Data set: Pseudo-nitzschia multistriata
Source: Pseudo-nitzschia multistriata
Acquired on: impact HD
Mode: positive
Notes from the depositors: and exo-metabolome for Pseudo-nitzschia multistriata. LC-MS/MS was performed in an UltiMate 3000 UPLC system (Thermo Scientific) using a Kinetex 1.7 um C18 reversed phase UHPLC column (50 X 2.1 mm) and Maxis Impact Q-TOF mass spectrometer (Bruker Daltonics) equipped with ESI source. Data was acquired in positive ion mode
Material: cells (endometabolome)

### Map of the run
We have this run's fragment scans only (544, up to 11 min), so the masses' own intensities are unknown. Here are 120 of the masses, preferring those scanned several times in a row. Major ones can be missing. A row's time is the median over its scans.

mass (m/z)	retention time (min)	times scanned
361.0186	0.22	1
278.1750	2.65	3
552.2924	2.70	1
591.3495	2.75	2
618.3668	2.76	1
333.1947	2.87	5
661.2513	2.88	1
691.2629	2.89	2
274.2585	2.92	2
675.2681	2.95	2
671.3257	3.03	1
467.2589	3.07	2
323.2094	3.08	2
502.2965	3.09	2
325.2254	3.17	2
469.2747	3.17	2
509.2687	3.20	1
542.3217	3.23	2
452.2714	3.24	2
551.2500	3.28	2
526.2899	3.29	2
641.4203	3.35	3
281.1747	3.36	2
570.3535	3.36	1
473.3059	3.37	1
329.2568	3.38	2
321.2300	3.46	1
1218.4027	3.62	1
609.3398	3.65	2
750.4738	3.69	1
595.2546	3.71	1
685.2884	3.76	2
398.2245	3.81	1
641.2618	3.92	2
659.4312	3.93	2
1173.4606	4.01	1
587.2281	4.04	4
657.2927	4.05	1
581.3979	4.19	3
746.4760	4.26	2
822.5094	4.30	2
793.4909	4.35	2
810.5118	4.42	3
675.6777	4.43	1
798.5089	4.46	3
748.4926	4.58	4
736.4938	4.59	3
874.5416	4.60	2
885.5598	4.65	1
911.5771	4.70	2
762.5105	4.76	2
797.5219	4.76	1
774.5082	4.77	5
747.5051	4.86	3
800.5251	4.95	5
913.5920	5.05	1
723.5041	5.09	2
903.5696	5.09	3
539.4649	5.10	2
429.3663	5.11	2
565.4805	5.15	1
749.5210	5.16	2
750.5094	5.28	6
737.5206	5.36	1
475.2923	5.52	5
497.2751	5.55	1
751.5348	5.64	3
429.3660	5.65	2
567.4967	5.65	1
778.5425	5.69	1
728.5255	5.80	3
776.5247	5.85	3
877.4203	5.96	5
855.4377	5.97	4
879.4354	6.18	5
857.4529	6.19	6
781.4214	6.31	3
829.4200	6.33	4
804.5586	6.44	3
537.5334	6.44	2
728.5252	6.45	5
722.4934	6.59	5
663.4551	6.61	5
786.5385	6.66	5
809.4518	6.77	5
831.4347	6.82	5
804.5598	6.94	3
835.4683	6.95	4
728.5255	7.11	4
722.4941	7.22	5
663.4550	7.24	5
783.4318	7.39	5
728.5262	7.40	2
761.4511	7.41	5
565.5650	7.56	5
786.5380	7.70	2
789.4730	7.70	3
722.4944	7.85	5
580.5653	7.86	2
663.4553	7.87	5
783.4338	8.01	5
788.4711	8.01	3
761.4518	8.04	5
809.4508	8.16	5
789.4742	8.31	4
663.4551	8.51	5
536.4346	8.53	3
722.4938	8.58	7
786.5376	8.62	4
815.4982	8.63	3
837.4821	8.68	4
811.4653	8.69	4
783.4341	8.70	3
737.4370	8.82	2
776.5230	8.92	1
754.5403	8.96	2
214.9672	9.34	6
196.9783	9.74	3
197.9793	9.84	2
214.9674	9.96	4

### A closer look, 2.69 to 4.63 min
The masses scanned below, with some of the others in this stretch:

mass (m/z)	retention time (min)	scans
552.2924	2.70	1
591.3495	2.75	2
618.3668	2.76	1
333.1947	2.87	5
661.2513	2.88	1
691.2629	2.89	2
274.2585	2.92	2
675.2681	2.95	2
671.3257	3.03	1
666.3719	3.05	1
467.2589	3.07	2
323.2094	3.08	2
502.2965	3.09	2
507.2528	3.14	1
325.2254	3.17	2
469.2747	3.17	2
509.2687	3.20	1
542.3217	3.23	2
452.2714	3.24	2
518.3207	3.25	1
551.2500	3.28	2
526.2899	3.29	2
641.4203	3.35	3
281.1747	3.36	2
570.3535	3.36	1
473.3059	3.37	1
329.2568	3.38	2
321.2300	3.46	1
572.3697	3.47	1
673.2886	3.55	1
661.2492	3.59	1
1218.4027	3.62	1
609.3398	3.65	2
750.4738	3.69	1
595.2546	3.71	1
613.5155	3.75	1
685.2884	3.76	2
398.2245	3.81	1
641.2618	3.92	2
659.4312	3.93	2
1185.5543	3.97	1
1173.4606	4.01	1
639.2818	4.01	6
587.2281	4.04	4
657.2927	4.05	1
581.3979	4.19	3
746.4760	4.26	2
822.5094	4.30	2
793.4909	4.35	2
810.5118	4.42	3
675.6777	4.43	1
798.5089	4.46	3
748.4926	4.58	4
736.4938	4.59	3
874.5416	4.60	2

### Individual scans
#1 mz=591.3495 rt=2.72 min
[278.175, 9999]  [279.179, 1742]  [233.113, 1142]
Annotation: Tentative formulas, best first: C29H55N2O6S2+, score 0.11. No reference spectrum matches.

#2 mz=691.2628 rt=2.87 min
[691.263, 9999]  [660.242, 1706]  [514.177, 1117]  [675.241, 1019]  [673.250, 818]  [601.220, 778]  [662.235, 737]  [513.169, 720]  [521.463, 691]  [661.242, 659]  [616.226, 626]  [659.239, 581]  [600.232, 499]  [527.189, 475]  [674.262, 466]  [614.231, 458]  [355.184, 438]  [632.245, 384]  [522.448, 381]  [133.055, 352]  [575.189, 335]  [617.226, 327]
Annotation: Precursor loses H2O to 673.250. No confident formula. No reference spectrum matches.

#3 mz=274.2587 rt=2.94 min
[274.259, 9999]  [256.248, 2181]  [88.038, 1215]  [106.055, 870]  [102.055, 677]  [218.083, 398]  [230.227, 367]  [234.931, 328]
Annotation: Precursor loses H2O to 256.248. No confident formula. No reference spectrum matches.

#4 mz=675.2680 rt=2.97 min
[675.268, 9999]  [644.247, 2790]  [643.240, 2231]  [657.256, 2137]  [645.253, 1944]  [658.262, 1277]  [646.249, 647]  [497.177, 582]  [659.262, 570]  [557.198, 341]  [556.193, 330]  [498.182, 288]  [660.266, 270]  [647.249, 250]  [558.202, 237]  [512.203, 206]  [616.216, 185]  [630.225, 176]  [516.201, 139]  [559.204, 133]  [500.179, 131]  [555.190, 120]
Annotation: Precursor loses H2O to 657.256, CH4O to 643.240. No confident formula. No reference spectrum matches.

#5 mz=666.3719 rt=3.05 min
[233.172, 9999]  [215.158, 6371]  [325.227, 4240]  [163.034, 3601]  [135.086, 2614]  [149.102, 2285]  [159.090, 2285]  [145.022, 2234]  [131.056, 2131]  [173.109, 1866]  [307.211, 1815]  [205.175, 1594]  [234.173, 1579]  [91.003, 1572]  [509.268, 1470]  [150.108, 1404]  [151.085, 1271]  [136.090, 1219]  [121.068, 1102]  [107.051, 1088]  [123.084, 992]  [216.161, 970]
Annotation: No confident formula. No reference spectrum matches.

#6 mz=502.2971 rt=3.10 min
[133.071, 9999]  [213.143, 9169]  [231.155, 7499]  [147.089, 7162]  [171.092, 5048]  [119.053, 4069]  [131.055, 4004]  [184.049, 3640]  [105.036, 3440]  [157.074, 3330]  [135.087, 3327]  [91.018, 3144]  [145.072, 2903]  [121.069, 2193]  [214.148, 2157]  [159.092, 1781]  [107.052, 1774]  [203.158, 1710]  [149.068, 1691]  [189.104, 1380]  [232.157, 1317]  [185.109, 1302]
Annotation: Low-mass fragments fit 159.092 C10H11N2+. Often a marker: 159.092 (tryptophan immonium); isomers are possible. No confident formula. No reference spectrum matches.

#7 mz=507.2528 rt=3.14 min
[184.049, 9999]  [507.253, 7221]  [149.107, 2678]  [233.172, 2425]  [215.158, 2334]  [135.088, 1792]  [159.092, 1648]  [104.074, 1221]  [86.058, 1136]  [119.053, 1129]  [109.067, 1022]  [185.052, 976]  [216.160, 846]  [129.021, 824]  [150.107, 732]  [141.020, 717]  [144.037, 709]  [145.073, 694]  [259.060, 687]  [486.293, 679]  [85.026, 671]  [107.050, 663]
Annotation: Low-mass fragments fit 159.092 C10H11N2+, 107.050 C7H7O+. Often a marker: 159.092 (tryptophan immonium); isomers are possible. No confident formula. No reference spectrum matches.

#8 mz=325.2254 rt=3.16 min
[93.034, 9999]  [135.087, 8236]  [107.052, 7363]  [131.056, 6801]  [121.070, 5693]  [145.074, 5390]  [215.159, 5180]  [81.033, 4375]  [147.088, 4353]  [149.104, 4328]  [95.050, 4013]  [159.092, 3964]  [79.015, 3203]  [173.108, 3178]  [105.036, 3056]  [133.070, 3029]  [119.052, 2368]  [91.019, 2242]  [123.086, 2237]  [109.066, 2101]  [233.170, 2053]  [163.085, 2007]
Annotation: Low-mass fragments fit 159.092 C10H11N2+. Often a marker: 159.092 (tryptophan immonium); isomers are possible. No confident formula. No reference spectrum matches.

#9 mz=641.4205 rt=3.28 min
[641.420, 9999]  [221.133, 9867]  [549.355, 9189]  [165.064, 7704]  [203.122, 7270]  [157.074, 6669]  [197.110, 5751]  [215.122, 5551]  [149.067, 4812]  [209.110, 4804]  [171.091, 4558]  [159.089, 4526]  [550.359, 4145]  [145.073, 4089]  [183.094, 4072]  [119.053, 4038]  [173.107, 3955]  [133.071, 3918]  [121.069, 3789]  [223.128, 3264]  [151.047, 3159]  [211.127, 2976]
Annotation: Low-mass fragments fit 173.107 C11H13N2+, 171.091 C11H11N2+. No confident formula. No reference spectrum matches.

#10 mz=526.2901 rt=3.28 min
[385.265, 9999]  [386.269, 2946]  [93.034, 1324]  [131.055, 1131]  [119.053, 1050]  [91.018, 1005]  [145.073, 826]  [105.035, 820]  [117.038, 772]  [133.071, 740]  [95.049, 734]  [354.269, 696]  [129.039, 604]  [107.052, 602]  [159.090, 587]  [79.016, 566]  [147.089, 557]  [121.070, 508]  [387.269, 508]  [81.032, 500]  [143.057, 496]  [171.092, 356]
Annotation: Low-mass fragments fit 95.049 C6H7O+, 93.034 C6H5O+. No confident formula. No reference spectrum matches.

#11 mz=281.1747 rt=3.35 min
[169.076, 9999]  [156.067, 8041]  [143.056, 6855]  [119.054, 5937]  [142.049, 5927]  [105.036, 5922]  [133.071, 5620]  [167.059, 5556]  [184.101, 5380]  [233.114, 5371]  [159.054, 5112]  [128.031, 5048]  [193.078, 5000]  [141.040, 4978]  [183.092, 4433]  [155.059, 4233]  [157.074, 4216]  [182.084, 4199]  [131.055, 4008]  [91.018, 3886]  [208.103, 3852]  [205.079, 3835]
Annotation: Low-mass fragments fit 169.076 C11H9N2+. No confident formula. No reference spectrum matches.

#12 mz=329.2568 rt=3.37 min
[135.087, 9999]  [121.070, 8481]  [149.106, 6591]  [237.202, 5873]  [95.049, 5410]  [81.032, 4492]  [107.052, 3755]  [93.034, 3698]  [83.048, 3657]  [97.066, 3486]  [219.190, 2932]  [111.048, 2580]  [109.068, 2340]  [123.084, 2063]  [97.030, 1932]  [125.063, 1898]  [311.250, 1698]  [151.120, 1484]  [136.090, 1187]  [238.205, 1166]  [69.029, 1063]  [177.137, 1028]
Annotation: Low-mass fragments fit 95.049 C6H7O+. No confident formula. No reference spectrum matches.

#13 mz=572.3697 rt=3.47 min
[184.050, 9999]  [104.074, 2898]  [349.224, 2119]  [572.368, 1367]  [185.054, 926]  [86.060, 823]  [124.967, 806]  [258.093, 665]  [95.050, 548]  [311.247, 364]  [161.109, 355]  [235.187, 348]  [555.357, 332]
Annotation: Low-mass fragments fit 95.050 C6H7O+, 86.060 C4H8NO+. No confident formula. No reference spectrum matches.

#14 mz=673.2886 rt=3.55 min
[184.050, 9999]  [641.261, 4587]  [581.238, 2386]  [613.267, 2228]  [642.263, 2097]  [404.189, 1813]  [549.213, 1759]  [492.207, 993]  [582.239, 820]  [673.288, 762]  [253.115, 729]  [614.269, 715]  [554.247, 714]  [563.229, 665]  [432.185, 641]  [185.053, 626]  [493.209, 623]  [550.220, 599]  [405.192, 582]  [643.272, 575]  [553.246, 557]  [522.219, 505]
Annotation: Likely formula C36H40N4O9 ([M+H]+, ion C36H41N4O9+). Confidence 0.82.
Assigned peaks:
  253.115 C7H17N4O6+
  492.207 C34H26N3O+
  493.209 C26H29N4O6+
  522.219 C35H28N3O2+
  549.213 C31H33O9+
  553.246 C32H33N4O5+
  581.238 C33H33N4O6+
  641.261 C35H37N4O8+
  673.288 precursor

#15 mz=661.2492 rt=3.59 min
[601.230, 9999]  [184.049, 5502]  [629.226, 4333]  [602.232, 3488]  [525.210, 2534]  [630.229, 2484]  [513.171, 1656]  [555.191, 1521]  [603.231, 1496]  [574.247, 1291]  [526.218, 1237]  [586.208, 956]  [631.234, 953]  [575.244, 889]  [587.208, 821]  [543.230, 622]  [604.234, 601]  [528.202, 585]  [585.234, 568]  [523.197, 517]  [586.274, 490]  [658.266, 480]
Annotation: Best ion formula, uncertain: C31H42NaO14+. A better scan would help confirm this. Confidence 0.77.
Assigned peaks:
  513.171 C25H30NaO10+
  523.197 C29H31O9+
  526.218 C27H35NaO9+•
  585.234 C31H37O11+
  587.208 C28H36NaO12+
  601.230 C31H37O12+
  630.229 C30H39NaO13+•

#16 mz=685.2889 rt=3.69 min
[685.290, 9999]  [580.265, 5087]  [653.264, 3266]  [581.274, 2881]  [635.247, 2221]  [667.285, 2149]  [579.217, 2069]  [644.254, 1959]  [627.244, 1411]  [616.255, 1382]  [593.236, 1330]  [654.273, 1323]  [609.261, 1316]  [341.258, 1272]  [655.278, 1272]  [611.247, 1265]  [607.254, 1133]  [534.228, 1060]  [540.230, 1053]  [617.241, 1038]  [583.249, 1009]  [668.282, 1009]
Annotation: Best ion formula, uncertain: C37H41N4O9+. Confidence 0.57.
Assigned peaks:
  341.258 C22H33N2O+
  534.228 C34H32NO5+
  540.230 C35H30N3O3+
  580.265 C31H38N3O8+
  593.236 C31H35N3O9+•
  607.254 C35H35N4O6+
  609.261 C36H37N2O7+
  616.255 C35H38NO9+
  617.241 C36H33N4O6+
  627.244 C34H35N4O8+
  655.278 C36H39N4O8+
  668.282 C37H40N4O8+•
  685.290 precursor

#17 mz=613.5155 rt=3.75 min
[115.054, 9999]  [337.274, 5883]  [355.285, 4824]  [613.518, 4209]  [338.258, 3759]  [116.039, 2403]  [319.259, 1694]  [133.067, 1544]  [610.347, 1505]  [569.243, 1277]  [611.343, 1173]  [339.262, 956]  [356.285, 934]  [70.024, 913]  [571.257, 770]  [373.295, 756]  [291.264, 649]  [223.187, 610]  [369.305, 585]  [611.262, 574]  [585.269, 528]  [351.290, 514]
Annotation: Low-mass fragments fit 115.054 C9H7+. Tentative formulas, best first: C35H69N2O6+, score 0.14. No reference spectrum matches.

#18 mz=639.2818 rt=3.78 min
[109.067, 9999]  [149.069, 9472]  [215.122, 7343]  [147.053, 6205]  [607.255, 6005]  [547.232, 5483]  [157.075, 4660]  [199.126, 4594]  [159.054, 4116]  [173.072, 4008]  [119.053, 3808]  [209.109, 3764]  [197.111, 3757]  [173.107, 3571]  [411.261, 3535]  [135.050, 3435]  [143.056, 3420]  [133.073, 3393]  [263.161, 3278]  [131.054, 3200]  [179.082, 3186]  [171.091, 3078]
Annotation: Likely formula C36H38N4O7 ([M+H]+, ion C36H39N4O7+). A better scan would help confirm this. Confidence 0.72.
Assigned peaks:
  143.056 C4H7N4O2+
  171.091 C11H11N2+
  173.072 C10H9N2O+
  173.107 C11H13N2+
  179.082 C9H11N2O2+
  263.161 C11H23N2O5+
  547.232 C30H33N3O7+•
  607.255 C35H35N4O6+
Structure candidates for C36H38N4O7 [M+H]+, most likely first:
  C=CC1=C(C)C(C=C2N=C(C3=c4[nH]c(=Cc5[nH]c(C=O)c(C)c5CC)c(C)c4C(=O)C3C(=O)OC)C(CCC(=O)OC)C2C)=NC1=O: 14%
  C=Cc1c2[nH]c(c1CO)C=C1NC(=C3c4[nH]c(c(C)c4C(=O)C3C(=O)OC)C=c3[nH]c(c(C=O)c3CC)=C2)C(CCC(=O)OC)C1C: 5%
  C=Cc1c2[nH]c(c1C)C=C1NC(=C3c4[nH]c(c(CO)c4C(=O)C3C(=O)OC)C=c3[nH]c(c(C=O)c3CC)=C2)C(CCC(=O)OC)C1C: 3%
  none of these: 78%

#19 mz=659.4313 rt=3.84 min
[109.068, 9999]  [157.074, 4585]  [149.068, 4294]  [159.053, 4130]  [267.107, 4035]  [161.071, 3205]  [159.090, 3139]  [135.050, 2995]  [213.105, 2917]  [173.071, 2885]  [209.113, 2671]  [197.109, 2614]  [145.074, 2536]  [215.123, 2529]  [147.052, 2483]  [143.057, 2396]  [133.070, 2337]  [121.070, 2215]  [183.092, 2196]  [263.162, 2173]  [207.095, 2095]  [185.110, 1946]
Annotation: No confident formula. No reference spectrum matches.

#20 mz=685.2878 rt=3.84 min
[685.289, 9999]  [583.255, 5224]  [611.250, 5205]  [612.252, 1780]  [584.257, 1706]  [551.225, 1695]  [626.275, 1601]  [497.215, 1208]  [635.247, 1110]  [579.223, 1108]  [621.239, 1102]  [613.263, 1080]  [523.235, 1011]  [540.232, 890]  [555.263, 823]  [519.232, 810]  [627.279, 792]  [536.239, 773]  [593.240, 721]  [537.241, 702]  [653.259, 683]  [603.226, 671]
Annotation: Best ion formula, uncertain: C37H41N4O9+. A better scan would help confirm this. Confidence 0.71.
Assigned peaks:
  497.215 C26H31N3O7+•
  519.232 C26H35N2O9+
  523.235 C31H31N4O4+
  536.239 C29H34N3O7+
  537.241 C36H31N3O2+•
  540.232 C28H34N3O8+
  551.225 C29H33N3O8+•
  555.263 C34H37NO6+•
  579.223 C33H31N4O6+
  583.255 C33H35N4O6+
  593.240 C34H33N4O6+
  611.250 C34H35N4O7+
  653.259 C36H37N4O8+
  685.289 precursor

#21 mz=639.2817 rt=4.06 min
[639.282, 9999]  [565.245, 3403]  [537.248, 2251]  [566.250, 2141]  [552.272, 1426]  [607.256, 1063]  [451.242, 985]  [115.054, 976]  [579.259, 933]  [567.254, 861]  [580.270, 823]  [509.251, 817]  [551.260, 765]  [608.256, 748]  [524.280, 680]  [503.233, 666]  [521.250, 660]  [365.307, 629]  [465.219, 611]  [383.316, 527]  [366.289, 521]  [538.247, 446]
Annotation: Best ion formula, uncertain: C36H39N4O7+. Confidence 0.87.
Assigned peaks:
  115.054 C9H7+
  465.219 C33H27N3+•
  503.233 C33H31N2O3+
  509.251 C28H35N3O6+•
  524.280 C34H38NO4+
  537.248 C29H35N3O7+•
  538.247 C33H34N2O5+•
  565.245 C33H33N4O5+
  566.250 C33H34N4O5+•
  579.259 C34H35N4O5+
  607.256 C35H35N4O6+
  639.282 precursor

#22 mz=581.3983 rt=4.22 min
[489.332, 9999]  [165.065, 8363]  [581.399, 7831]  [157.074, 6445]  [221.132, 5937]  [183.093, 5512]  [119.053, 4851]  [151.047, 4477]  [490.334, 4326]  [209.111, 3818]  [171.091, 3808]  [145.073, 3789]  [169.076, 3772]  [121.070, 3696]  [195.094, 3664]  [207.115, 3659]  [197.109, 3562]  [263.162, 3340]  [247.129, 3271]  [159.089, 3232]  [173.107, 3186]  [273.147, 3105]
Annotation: Low-mass fragments fit 173.107 C11H13N2+, 171.091 C11H11N2+, 169.076 C11H9N2+. No confident formula. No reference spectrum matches.

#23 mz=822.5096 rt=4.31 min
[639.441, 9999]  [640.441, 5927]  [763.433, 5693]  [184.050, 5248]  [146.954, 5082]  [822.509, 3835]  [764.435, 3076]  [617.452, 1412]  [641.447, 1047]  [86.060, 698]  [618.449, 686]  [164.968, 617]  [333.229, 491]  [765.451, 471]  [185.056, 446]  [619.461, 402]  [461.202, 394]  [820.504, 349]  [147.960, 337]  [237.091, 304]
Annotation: Precursor loses C3H9N to 763.433. Low-mass fragments fit 86.060 C4H8NO+. No confident formula. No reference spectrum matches.

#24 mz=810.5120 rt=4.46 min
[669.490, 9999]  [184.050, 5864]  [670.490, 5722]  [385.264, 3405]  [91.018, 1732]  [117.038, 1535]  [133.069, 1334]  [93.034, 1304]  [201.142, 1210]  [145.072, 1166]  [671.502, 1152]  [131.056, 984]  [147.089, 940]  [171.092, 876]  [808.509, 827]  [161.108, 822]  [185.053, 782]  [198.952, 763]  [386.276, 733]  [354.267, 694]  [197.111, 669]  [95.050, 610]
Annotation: Precursor loses C2H8NO4P to 669.490. Low-mass fragments fit 171.092 C11H11N2+, 93.034 C6H5O+. No confident formula. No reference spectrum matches.

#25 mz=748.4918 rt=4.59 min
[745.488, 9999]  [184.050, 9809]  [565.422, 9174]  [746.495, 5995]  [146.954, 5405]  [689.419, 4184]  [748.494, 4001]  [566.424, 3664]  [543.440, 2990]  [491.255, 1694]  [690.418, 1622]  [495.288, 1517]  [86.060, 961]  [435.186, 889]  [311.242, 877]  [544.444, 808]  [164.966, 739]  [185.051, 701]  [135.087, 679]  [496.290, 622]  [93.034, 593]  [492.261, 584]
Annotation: Low-mass fragments fit 93.034 C6H5O+, 86.060 C4H8NO+. No confident formula. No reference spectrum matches.

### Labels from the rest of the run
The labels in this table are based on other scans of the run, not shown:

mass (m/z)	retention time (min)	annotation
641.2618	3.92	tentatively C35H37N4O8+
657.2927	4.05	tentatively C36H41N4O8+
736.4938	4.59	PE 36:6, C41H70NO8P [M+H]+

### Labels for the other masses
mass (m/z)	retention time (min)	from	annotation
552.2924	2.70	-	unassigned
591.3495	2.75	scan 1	unassigned
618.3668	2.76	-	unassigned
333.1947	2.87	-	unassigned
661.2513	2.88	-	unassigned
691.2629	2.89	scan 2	unassigned
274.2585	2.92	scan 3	unassigned
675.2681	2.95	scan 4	unassigned
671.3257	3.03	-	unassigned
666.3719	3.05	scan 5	unassigned
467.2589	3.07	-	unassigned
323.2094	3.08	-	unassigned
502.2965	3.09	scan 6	unassigned
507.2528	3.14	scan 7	unassigned
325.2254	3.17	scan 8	unassigned
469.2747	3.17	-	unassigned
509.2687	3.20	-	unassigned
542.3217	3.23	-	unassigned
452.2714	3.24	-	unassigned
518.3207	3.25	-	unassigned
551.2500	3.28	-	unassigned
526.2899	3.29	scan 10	unassigned
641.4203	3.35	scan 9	unassigned
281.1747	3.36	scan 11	unassigned
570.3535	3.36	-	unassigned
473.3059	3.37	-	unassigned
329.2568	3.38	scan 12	unassigned
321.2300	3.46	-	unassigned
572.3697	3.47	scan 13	unassigned
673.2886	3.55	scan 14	probably C36H40N4O9 [M+H]+
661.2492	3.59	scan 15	tentatively C31H42NaO14+
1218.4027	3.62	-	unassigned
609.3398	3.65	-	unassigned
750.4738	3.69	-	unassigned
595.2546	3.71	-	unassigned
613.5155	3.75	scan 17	unassigned
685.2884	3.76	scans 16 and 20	tentatively C37H41N4O9+
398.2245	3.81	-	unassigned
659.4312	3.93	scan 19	unassigned
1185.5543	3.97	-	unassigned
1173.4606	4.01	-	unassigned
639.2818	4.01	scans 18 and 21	probably C36H38N4O7 [M+H]+
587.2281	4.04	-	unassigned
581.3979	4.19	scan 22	unassigned
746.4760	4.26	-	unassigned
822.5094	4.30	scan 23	unassigned
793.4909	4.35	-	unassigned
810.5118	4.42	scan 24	unassigned
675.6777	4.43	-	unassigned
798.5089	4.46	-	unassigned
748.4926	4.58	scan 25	unassigned
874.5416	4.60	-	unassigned